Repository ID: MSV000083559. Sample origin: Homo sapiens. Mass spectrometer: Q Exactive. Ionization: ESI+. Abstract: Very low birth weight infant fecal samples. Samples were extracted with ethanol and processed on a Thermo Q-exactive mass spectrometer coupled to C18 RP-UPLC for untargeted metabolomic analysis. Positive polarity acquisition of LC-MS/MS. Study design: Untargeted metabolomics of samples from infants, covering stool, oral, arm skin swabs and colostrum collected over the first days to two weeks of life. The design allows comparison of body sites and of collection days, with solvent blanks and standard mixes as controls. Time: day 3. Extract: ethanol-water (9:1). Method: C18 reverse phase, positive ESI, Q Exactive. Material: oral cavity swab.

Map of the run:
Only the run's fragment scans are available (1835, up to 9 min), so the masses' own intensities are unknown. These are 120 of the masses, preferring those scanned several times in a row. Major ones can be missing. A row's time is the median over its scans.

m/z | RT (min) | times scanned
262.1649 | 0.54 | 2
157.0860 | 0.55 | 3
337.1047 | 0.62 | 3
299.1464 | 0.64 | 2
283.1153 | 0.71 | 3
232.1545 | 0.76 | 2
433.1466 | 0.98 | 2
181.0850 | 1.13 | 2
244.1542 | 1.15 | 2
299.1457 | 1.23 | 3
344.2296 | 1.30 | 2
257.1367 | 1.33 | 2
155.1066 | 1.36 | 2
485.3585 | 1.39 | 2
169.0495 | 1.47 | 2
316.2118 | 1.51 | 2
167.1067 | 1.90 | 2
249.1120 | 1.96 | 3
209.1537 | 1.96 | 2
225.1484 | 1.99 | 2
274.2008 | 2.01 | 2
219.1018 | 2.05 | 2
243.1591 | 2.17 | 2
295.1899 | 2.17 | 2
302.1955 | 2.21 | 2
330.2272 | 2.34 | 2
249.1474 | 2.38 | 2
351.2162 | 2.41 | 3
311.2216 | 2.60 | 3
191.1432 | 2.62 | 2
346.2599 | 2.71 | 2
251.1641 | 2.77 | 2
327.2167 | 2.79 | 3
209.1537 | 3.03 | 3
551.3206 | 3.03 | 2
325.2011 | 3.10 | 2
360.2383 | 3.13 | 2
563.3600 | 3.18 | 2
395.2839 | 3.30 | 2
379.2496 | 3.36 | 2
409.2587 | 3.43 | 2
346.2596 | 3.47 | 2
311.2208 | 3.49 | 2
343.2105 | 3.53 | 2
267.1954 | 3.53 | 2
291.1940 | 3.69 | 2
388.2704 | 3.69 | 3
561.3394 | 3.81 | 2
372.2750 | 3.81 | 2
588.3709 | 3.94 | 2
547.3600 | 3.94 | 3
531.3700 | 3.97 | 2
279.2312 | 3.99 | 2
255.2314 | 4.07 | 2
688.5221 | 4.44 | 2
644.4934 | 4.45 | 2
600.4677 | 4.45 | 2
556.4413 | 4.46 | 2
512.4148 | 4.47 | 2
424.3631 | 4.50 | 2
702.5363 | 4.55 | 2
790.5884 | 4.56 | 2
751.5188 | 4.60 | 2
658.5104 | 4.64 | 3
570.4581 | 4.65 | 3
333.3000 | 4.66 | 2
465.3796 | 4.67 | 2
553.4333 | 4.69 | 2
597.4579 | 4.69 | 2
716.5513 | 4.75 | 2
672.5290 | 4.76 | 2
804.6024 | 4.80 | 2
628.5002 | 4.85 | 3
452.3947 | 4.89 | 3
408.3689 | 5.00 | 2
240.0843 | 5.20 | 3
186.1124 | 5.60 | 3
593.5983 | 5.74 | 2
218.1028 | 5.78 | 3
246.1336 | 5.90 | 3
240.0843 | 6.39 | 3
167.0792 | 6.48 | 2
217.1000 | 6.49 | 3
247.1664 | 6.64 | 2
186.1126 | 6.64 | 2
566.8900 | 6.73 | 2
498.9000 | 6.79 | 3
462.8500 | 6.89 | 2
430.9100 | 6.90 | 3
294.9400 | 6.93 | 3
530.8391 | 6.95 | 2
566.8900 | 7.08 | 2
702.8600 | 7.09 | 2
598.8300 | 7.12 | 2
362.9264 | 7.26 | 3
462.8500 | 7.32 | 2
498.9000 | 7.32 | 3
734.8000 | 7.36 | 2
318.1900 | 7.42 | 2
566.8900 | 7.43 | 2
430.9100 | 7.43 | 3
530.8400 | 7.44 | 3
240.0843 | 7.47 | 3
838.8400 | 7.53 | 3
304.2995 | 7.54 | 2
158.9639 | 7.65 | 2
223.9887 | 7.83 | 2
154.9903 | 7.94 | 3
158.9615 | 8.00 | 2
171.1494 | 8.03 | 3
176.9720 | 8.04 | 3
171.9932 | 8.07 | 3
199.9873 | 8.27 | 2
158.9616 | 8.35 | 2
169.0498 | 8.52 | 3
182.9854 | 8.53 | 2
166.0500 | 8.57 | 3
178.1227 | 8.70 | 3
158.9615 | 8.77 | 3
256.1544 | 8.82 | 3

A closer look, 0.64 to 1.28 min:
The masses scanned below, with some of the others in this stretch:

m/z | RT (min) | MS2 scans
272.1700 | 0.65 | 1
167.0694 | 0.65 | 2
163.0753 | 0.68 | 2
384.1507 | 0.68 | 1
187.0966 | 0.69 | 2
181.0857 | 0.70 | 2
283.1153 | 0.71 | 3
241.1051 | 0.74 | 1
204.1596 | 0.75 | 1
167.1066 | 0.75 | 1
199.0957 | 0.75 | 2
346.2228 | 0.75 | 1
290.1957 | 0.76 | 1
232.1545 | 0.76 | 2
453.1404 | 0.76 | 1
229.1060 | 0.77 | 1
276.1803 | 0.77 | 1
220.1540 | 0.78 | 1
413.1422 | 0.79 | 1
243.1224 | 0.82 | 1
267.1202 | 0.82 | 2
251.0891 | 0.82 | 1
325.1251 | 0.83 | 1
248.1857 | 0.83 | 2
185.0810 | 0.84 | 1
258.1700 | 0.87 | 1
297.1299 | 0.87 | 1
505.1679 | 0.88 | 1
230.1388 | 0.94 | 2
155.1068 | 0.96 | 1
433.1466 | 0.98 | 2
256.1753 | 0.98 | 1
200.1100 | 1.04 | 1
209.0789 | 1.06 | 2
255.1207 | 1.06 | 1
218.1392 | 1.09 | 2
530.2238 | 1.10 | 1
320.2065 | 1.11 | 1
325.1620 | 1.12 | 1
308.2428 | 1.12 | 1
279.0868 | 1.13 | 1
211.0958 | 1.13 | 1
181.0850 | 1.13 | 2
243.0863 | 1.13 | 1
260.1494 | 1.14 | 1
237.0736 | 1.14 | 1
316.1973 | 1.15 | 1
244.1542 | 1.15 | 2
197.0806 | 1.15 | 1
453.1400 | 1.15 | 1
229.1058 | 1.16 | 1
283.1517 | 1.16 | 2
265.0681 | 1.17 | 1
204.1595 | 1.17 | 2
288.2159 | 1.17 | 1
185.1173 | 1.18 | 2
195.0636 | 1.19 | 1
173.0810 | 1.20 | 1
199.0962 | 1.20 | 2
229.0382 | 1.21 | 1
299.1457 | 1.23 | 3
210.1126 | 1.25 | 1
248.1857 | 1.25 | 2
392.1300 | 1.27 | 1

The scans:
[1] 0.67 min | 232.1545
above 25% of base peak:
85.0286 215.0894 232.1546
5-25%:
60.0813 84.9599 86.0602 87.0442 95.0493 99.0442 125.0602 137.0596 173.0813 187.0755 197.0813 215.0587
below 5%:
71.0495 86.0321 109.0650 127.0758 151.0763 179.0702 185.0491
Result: [M+H]+ of CAR 4:0, C11H21NO4 (rule-based lipid annotation).
Assigned peaks: 232.1546 = precursor; 173.0813 = C8H13O4+ (C3H9N lost); 151.0763 = C9H11O2+; 137.0596 = C8H9O2+; 127.0758 = C7H11O2+ (C4H11NO2 lost); 125.0602 = C7H9O2+; 109.0650 = C7H9O+; 99.0442 = C5H7O2+ (C6H15NO2 lost); 95.0493 = C6H7O+; 87.0442 = C4H7O2+ (C7H15NO2 lost); 86.0602 = C4H8NO+ (C7H14O3 lost); 85.0286 = C4H5O2+ (C7H17NO2 lost); 71.0495 = C4H7O+ (C7H15NO3 lost); 60.0813 = C3H10N+ (C8H12O4 lost)

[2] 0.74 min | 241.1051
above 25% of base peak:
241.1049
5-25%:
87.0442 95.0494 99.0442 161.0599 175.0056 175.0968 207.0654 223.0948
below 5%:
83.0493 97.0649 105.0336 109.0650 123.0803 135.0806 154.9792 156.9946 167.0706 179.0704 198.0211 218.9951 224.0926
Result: Neutral losses: H2O to 223.0948. Small ions: 87.0442 C4H7O2+.

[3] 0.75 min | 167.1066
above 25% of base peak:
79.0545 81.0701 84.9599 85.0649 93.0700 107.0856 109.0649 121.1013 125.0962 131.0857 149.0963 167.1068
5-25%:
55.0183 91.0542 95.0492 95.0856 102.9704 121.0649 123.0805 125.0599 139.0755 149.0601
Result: C10H15O2+; most likely C10H14O2 as [M+H]+. No structure assigned.
Assigned peaks: 167.1068 = precursor; 149.0963 = C10H13O+ (H2O lost); 139.0755 = C8H11O2+ (C2H4 lost); 131.0857 = C10H11+ (2 H2O lost); 125.0962 = C8H13O+ (C2H2O lost); 125.0599 = C7H9O2+ (C3H6 lost); 121.1013 = C9H13+ (CH2O2 lost); 121.0649 = C8H9O+ (C2H6O lost); 109.0649 = C7H9O+ (C3H6O lost); 107.0856 = C8H11+ (C2H4O2 lost); 95.0856 = C7H11+ (C3H4O2 lost); 95.0492 = C6H7O+ (C4H8O lost); 93.0700 = C7H9+ (C3H6O2 lost); 91.0542 = C7H7+ (C3H8O2 lost); 85.0649 = C5H9O+ (C5H6O lost); 81.0701 = C6H9+ (C4H6O2 lost); 79.0545 = C6H7+ (C4H8O2 lost); 55.0183 = C3H3O+ (C7H12O lost)

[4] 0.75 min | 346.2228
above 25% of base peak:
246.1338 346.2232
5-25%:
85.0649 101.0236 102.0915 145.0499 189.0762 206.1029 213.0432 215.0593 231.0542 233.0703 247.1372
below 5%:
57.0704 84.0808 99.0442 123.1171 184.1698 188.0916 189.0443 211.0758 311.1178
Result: C17H32NO6+; most likely C17H31NO6 as [M+H]+. No structure assigned.
Assigned peaks: 346.2232 = precursor; 246.1338 = C11H20NO5+ (C6H12O lost); 206.1029 = C8H16NO5+ (C9H16O lost); 189.0762 = C8H13O5+ (C9H19NO lost); 184.1698 = C11H22NO+ (C6H10O5 lost); 145.0499 = C6H9O4+; 102.0915 = C5H12NO+; 101.0236 = C4H5O3+; 85.0649 = C5H9O+; 84.0808 = C5H10N+
Chance of each structure for C17H31NO6 [M+H]+: 0.15 CC1(C)CC(O)CC(C)(C)N1CCOC(=O)CCC(=O)OCCO (in silico); 0.12 COC(=O)CC(OCCN1C(C)(C)CC(O)CC1(C)C)C(=O)OC; 0.04 COC(=O)CC(C(=O)OC)C(O)CN1C(C)(C)CC(O)CC1(C)C; 0.69 not listed

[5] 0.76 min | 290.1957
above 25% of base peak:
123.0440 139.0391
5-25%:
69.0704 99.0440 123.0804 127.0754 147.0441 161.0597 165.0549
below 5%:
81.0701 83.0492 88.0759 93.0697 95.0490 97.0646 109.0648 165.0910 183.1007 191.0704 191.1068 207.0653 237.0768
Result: Best ion formula, uncertain: C14H28NO5+. This scan alone may not settle the call.
Assigned peaks: 147.0441 = C9H7O2+; 139.0391 = C7H7O3+; 127.0754 = C7H11O2+ (C7H17NO3 lost); 123.0440 = C7H7O2+; 99.0440 = C5H7O2+ (C9H21NO3 lost); 69.0704 = C5H9+

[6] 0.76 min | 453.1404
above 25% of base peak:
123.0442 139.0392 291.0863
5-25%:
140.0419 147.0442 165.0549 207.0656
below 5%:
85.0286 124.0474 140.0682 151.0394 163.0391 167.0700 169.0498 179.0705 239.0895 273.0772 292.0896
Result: Tentatively Catechin 7-O-glucopyranoside, OCC1OC(Oc2cc(O)c3c(c2)OC(c2ccc(O)c(O)c2)C(O)C3)C(O)C(O)C1O or a related isomer (C21H24O11, [M+H]+).
Assigned peaks: 291.0863 = C15H15O6+ (C6H10O5 lost); 207.0656 = C11H11O4+; 165.0549 = C9H9O3+; 151.0394 = C8H7O3+; 147.0442 = C9H7O2+; 139.0392 = C7H7O3+; 123.0442 = C7H7O2+

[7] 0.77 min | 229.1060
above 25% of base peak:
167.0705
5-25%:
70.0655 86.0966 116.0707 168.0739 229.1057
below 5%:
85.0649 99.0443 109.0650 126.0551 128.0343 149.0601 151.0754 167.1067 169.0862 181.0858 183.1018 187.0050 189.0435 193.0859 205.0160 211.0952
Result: Small ions: 86.0966 C5H12N+, 70.0655 C4H8N+.

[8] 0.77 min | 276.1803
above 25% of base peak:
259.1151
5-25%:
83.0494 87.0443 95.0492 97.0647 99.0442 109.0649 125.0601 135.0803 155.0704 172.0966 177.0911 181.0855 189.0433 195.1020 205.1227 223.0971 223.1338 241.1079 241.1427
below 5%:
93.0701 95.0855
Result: Composition C13H26NO5+; not identified further. Another ion of the same compound would help confirm this. Some main peaks are unassigned, so the spectrum may be mixed.

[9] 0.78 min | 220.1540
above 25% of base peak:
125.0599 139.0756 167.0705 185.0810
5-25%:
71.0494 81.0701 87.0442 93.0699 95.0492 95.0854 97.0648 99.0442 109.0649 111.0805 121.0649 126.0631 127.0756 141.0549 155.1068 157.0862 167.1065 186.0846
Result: C10H22NO4+; most likely C10H18O4 as [M+NH4]+. No structure assigned. This scan alone may not settle the call.
Assigned peaks: 167.1065 = C10H15O2+ (2 H2O + NH3 lost); 157.0862 = C8H13O3+; 155.1068 = C9H15O2+; 139.0756 = C8H11O2+; 127.0756 = C7H11O2+; 125.0599 = C7H9O2+; 121.0649 = C8H9O+; 111.0805 = C7H11O+; 109.0649 = C7H9O+; 99.0442 = C5H7O2+; 97.0648 = C6H9O+; 95.0854 = C7H11+; 95.0492 = C6H7O+; 93.0699 = C7H9+; 87.0442 = C4H7O2+ (C6H15NO2 lost); 81.0701 = C6H9+; 71.0494 = C4H7O+ (C6H15NO3 lost)

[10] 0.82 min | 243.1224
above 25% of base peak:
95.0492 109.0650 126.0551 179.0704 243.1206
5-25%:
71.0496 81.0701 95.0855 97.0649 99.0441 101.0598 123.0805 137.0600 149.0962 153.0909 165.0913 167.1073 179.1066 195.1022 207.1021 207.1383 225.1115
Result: Best ion formula, uncertain: C12H19O5+.
Assigned peaks: 243.1206 = precursor; 225.1115 = C12H17O4+ (H2O lost); 207.1021 = C12H15O3+ (2 H2O lost); 195.1022 = C11H15O3+ (CH4O2 lost); 179.1066 = C11H15O2+ (CH2O2 + H2O lost); 179.0704 = C10H11O3+; 167.1073 = C10H15O2+ (C2H4O3 lost); 165.0913 = C10H13O2+ (C2H6O3 lost); 153.0909 = C9H13O2+ (C3H6O3 lost); 149.0962 = C10H13O+ (C2H6O4 lost); 137.0600 = C8H9O2+ (C4H10O3 lost); 109.0650 = C7H9O+ (C5H10O4 lost); 101.0598 = C5H9O2+ (C7H10O3 lost); 99.0441 = C5H7O2+ (C7H12O3 lost); 97.0649 = C6H9O+ (C6H10O4 lost); 95.0855 = C7H11+ (C5H8O5 lost); 95.0492 = C6H7O+ (C6H12O4 lost); 81.0701 = C6H9+ (C6H10O5 lost); 71.0496 = C4H7O+ (C8H12O4 lost)

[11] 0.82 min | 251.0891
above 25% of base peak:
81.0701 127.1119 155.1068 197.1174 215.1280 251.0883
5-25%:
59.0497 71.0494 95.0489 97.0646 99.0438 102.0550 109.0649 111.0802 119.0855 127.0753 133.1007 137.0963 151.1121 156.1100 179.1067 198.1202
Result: Best ion formula, uncertain: C11H16NaO5+.
Assigned peaks: 251.0883 = precursor; 155.1068 = C9H15O2+ (C2HNaO3 lost); 137.0963 = C9H13O+ (C2H3NaO4 lost); 133.1007 = C10H13+ (CH3NaO5 lost); 127.1119 = C8H15O+ (C3HNaO4 lost); 127.0753 = C7H11O2+ (C4H5NaO3 lost); 119.0855 = C9H11+ (C2H5NaO5 lost); 111.0802 = C7H11O+ (C4H5NaO4 lost); 109.0649 = C7H9O+ (C4H7NaO4 lost); 99.0438 = C5H7O2+ (C6H9NaO3 lost); 97.0646 = C6H9O+ (C5H7NaO4 lost); 95.0489 = C6H7O+ (C5H9NaO4 lost); 81.0701 = C6H9+ (C5H7NaO5 lost); 71.0494 = C4H7O+ (C7H9NaO4 lost); 59.0497 = C3H7O+ (C8H9NaO4 lost)

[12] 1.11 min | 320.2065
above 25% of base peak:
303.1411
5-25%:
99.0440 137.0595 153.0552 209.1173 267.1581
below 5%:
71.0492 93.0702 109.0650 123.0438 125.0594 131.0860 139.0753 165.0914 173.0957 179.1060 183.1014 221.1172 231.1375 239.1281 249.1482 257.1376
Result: Best ion formula, uncertain: C15H30NO6+. Another ion of the same compound would help confirm this. Some main peaks are unassigned, so the spectrum may be mixed.

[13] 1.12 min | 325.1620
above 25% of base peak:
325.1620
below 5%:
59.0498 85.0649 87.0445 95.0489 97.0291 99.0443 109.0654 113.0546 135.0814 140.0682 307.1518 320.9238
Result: Best ion formula, uncertain: C15H26NaO6+. This scan alone may not settle the call.
Assigned peaks: 325.1620 = precursor; 307.1518 = C15H24NaO5+ (H2O lost); 135.0814 = C9H11O+; 109.0654 = C7H9O+; 99.0443 = C5H7O2+; 97.0291 = C5H5O2+; 95.0489 = C6H7O+; 87.0445 = C4H7O2+; 85.0649 = C5H9O+; 59.0498 = C3H7O+

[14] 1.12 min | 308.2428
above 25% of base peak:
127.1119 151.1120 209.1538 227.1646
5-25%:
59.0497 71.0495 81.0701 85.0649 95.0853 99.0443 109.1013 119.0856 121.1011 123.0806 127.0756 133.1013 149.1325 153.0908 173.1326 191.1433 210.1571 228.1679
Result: C15H34NO5+; most likely C15H30O5 as [M+NH4]+. No structure assigned.
Assigned peaks: 227.1646 = C13H23O3+; 209.1538 = C13H21O2+; 191.1433 = C13H19O+; 153.0908 = C9H13O2+; 151.1120 = C10H15O+; 149.1325 = C11H17+; 133.1013 = C10H13+; 127.1119 = C8H15O+; 127.0756 = C7H11O2+; 121.1011 = C9H13+; 119.0856 = C9H11+; 109.1013 = C8H13+; 99.0443 = C5H7O2+; 95.0853 = C7H11+; 85.0649 = C5H9O+; 81.0701 = C6H9+; 71.0495 = C4H7O+; 59.0497 = C3H7O+

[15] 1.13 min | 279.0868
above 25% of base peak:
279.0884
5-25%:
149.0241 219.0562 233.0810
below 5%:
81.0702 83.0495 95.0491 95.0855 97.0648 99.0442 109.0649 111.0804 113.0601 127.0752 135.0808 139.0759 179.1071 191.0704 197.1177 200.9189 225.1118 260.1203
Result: C14H15O6+; most likely C14H14O6 as [M+H]+. No structure assigned. This scan alone may not settle the call.
Assigned peaks: 279.0884 = precursor; 233.0810 = C13H13O4+ (CH2O2 lost); 191.0704 = C11H11O3+ (C3H4O3 lost); 179.1071 = C11H15O2+ (C3O4 lost); 149.0241 = C8H5O3+ (C6H10O3 lost); 139.0759 = C8H11O2+ (C6H4O4 lost); 135.0808 = C9H11O+ (C5H4O5 lost); 127.0752 = C7H11O2+ (C7H4O4 lost); 113.0601 = C6H9O2+ (C8H6O4 lost); 111.0804 = C7H11O+ (C7H4O5 lost); 109.0649 = C7H9O+ (C7H6O5 lost); 99.0442 = C5H7O2+ (C9H8O4 lost); 97.0648 = C6H9O+ (C8H6O5 lost); 95.0855 = C7H11+ (C7H4O6 lost); 95.0491 = C6H7O+ (C8H8O5 lost); 83.0495 = C5H7O+ (C9H8O5 lost); 81.0702 = C6H9+ (C8H6O6 lost)

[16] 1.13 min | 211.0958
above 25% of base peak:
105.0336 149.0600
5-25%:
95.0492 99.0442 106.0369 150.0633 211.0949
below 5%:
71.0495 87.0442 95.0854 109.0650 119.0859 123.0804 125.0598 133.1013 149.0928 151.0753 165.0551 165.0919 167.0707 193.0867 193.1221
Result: Tentatively 2-(2-Hydroxyethoxy)ethyl benzoate, O=C(OCCOCCO)c1ccccc1 or a related isomer (C11H14O4, [M+H]+).
Assigned peaks: 211.0949 = precursor; 151.0753 = C9H11O2+ (C2H4O2 lost); 149.0600 = C9H9O2+ (C2H6O2 lost); 105.0336 = C7H5O+ (C4H10O3 lost); 99.0442 = C5H7O2+ (C6H8O2 lost); 95.0492 = C6H7O+ (C5H8O3 lost)
Chance of each structure for C11H14O4 [M+H]+: 0.42 2-(2-Hydroxyethoxy)ethyl benzoate, O=C(OCCOCCO)c1ccccc1; 0.58 not listed

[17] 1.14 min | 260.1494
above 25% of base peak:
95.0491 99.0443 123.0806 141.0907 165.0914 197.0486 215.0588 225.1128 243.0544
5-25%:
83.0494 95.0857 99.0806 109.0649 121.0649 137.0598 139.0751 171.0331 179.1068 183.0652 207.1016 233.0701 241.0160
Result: C12H22NO5+; most likely C12H18O5 as [M+NH4]+. No structure assigned. This scan alone may not settle the call.
Assigned peaks: 225.1128 = C12H17O4+ (H2O + NH3 lost); 207.1016 = C12H15O3+ (2 H2O + NH3 lost); 183.0652 = C9H11O4+; 179.1068 = C11H15O2+; 165.0914 = C10H13O2+; 141.0907 = C8H13O2+ (C4H9NO3 lost); 139.0751 = C8H11O2+ (C4H11NO3 lost); 137.0598 = C8H9O2+; 121.0649 = C8H9O+; 109.0649 = C7H9O+ (C5H13NO4 lost); 99.0806 = C6H11O+ (C6H11NO4 lost); 99.0443 = C5H7O2+ (C7H15NO3 lost); 95.0857 = C7H11+ (C5H11NO5 lost); 95.0491 = C6H7O+ (C6H15NO4 lost); 83.0494 = C5H7O+ (C7H15NO4 lost)

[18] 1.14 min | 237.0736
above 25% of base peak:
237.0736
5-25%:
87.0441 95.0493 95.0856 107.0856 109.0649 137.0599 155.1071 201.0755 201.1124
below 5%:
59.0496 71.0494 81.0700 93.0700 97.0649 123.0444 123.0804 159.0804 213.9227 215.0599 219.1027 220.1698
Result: C10H14NaO5+; most likely C10H14O5 as [M+Na]+. No structure assigned.
Assigned peaks: 237.0736 = precursor; 201.0755 = C9H13O5+ (CHNa lost); 137.0599 = C8H9O2+ (C2H5NaO3 lost); 123.0444 = C7H7O2+ (C3H7NaO3 lost); 109.0649 = C7H9O+ (C3H5NaO4 lost); 107.0856 = C8H11+ (C2H3NaO5 lost); 97.0649 = C6H9O+ (C4H5NaO4 lost); 95.0856 = C7H11+ (C3H3NaO5 lost); 95.0493 = C6H7O+ (C4H7NaO4 lost); 93.0700 = C7H9+ (C3H5NaO5 lost); 87.0441 = C4H7O2+ (C6H7NaO3 lost); 81.0700 = C6H9+ (C4H5NaO5 lost); 71.0494 = C4H7O+ (C6H7NaO4 lost); 59.0496 = C3H7O+ (C7H7NaO4 lost)

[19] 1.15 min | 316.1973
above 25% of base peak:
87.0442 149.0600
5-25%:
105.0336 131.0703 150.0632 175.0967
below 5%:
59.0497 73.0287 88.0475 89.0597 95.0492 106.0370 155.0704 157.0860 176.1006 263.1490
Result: Best ion formula, uncertain: C12H30NO8+. Another ion of the same compound would help confirm this.
Assigned peaks: 149.0600 = C9H9O2+; 131.0703 = C6H11O3+; 105.0336 = C7H5O+; 87.0442 = C4H7O2+

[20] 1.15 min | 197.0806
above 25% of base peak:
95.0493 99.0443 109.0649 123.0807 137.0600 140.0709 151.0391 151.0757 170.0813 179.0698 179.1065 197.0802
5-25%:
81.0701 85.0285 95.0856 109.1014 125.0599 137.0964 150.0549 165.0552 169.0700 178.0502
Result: Composition C10H13O4+; not identified further. This scan alone may not settle the call.
Assigned peaks: 197.0802 = precursor; 179.0698 = C10H11O3+ (H2O lost); 165.0552 = C9H9O3+ (CH4O lost); 151.0757 = C9H11O2+ (CH2O2 lost); 151.0391 = C8H7O3+ (C2H6O lost); 137.0600 = C8H9O2+ (C2H4O2 lost); 125.0599 = C7H9O2+ (C3H4O2 lost); 109.1014 = C8H13+ (C2O4 lost); 109.0649 = C7H9O+ (C3H4O3 lost); 99.0443 = C5H7O2+ (C5H6O2 lost); 95.0856 = C7H11+ (C3H2O4 lost); 95.0493 = C6H7O+ (C4H6O3 lost); 85.0285 = C4H5O2+ (C6H8O2 lost); 81.0701 = C6H9+ (C4H4O4 lost)

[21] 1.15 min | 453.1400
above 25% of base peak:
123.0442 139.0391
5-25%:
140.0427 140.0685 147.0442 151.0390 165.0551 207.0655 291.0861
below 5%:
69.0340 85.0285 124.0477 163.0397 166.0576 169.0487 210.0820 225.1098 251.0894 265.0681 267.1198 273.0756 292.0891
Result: Tentatively Catechin 7-O-glucopyranoside, OCC1OC(Oc2cc(O)c3c(c2)OC(c2ccc(O)c(O)c2)C(O)C3)C(O)C(O)C1O or a related isomer (C21H24O11, [M+H]+).
Assigned peaks: 291.0861 = C15H15O6+ (C6H10O5 lost); 207.0655 = C11H11O4+; 165.0551 = C9H9O3+; 151.0390 = C8H7O3+; 147.0442 = C9H7O2+; 139.0391 = C7H7O3+; 123.0442 = C7H7O2+; 85.0285 = C4H5O2+

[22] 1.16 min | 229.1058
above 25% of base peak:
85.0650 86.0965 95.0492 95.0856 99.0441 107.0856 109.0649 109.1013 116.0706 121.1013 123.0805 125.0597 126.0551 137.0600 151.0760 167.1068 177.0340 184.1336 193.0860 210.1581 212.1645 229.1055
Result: Neutral losses: 2 H2O to 193.0860. Small ions: 121.1013 C9H13+, 109.1013 C8H13+, 107.0856 C8H11+, 95.0856 C7H11+, 86.0965 C5H12N+.

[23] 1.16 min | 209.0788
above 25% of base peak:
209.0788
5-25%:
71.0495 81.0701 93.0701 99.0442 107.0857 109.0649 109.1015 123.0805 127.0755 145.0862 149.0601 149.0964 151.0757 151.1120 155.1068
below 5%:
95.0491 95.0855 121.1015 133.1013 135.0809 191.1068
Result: Small ions: 109.1015 C8H13+, 107.0857 C8H11+, 95.0855 C7H11+, 93.0701 C7H9+, 81.0701 C6H9+. Candidate ion formulas, none certain: C9H14NaO4+, score 0.08.

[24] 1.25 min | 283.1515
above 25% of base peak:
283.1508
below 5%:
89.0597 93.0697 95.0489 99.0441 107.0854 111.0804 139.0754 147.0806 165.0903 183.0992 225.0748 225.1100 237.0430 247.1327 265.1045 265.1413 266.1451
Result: C13H24NaO5+; most likely C13H24O5 as [M+Na]+. No structure assigned. This scan alone may not settle the call.
Assigned peaks: 283.1508 = precursor; 265.1413 = C13H22NaO4+ (H2O lost); 225.1100 = C10H18NaO4+ (C3H6O lost); 225.0748 = C9H14NaO5+ (C4H10 lost); 183.0992 = C8H16NaO3+ (C5H8O2 lost); 165.0903 = C10H13O2+; 147.0806 = C10H11O+; 139.0754 = C8H11O2+; 111.0804 = C7H11O+ (C6H13NaO4 lost); 107.0854 = C8H11+; 99.0441 = C5H7O2+ (C8H17NaO3 lost); 95.0489 = C6H7O+; 93.0697 = C7H9+; 89.0597 = C4H9O2+ (C9H15NaO3 lost)

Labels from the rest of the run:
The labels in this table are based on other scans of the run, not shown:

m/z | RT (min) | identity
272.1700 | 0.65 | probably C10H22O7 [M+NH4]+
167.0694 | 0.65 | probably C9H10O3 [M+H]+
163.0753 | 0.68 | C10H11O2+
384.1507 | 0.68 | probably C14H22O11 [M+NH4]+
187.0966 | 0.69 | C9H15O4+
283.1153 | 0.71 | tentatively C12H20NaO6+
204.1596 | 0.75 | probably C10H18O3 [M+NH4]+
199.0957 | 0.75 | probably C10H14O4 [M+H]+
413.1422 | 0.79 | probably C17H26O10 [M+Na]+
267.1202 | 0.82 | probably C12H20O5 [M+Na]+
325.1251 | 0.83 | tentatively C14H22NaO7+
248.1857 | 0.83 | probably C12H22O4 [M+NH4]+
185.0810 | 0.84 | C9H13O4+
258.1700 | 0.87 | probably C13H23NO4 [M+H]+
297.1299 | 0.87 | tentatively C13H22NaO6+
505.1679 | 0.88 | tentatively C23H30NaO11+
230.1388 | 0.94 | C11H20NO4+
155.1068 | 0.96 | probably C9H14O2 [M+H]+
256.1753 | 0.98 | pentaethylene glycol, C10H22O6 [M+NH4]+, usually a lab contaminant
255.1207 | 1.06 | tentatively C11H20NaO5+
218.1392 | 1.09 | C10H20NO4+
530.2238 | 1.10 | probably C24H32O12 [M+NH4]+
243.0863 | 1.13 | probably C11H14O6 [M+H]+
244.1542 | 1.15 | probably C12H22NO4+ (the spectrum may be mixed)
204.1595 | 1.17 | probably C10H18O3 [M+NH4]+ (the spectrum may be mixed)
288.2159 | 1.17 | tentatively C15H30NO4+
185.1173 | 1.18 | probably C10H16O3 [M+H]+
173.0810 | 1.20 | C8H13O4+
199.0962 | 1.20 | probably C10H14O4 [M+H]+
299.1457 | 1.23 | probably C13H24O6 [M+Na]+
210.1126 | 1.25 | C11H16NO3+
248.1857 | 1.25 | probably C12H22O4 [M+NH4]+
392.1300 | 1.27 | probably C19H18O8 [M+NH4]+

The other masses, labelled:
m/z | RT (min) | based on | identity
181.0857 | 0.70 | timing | probably [M+H-H2O]+ of the molecule that gives 199.0957 (C10H14O4)
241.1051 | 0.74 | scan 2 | not assigned
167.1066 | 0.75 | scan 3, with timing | probably [M+H-2H2O]+ of the molecule that gives 220.1540 (C10H18O4)
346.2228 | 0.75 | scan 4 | probably C17H31NO6 [M+H]+
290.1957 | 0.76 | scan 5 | tentatively C14H28NO5+
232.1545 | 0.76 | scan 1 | CAR 4:0, C11H21NO4 [M+H]+
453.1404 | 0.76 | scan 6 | tentatively Catechin 7-O-glucopyranoside or an isomer, C21H24O11 [M+H]+
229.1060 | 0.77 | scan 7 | not assigned
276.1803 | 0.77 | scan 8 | probably C13H26NO5+ (the spectrum may be mixed)
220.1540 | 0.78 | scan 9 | probably C10H18O4 [M+NH4]+
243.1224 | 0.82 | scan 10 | tentatively C12H19O5+
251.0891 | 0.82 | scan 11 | tentatively C11H16NaO5+
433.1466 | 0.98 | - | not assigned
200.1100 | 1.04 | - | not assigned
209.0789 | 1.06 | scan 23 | not assigned
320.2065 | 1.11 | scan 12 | tentatively C15H30NO6+ (the spectrum may be mixed)
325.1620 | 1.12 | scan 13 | tentatively C15H26NaO6+
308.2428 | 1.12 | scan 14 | probably C15H30O5 [M+NH4]+
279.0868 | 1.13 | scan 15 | probably C14H14O6 [M+H]+
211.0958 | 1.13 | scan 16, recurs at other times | tentatively 2-(2-Hydroxyethoxy)ethyl benzoate or an isomer, C11H14O4 [M+H]+, usually a lab contaminant (perhaps background, or a peak's tail)
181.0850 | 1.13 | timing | probably [M+H-H2O]+ of the molecule that gives 199.0962 (C10H14O4)
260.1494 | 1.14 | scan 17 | probably C12H18O5 [M+NH4]+
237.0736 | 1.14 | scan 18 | probably C10H14O5 [M+Na]+
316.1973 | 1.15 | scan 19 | tentatively C12H30NO8+
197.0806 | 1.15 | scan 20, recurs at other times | probably C10H13O4+ (perhaps background, or a peak's tail)
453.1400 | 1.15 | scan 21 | tentatively Catechin 7-O-glucopyranoside or an isomer, C21H24O11 [M+H]+
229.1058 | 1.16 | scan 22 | not assigned
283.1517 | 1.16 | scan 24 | probably C13H24O5 [M+Na]+
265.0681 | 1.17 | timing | probably [M+Na]+ of the molecule that gives 243.0863 (C11H14O6)
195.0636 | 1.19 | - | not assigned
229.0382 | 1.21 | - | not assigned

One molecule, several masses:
- At 0.75 min, 2 masses probably come from one molecule, C10H14O4: 199.0957 [M+H]+ and 181.0857 [M+H-H2O]+.
- At 0.78 min, 2 masses probably come from one molecule, C10H18O4: 220.1540 [M+NH4]+ and 167.1066 [M+H-2H2O]+.
- At 1.13 min, 2 masses probably come from one molecule, C11H14O6: 243.0863 [M+H]+ and 265.0681 [M+Na]+.
- At 1.20 min, 2 masses probably come from one molecule, C10H14O4: 199.0962 [M+H]+ and 181.0850 [M+H-H2O]+.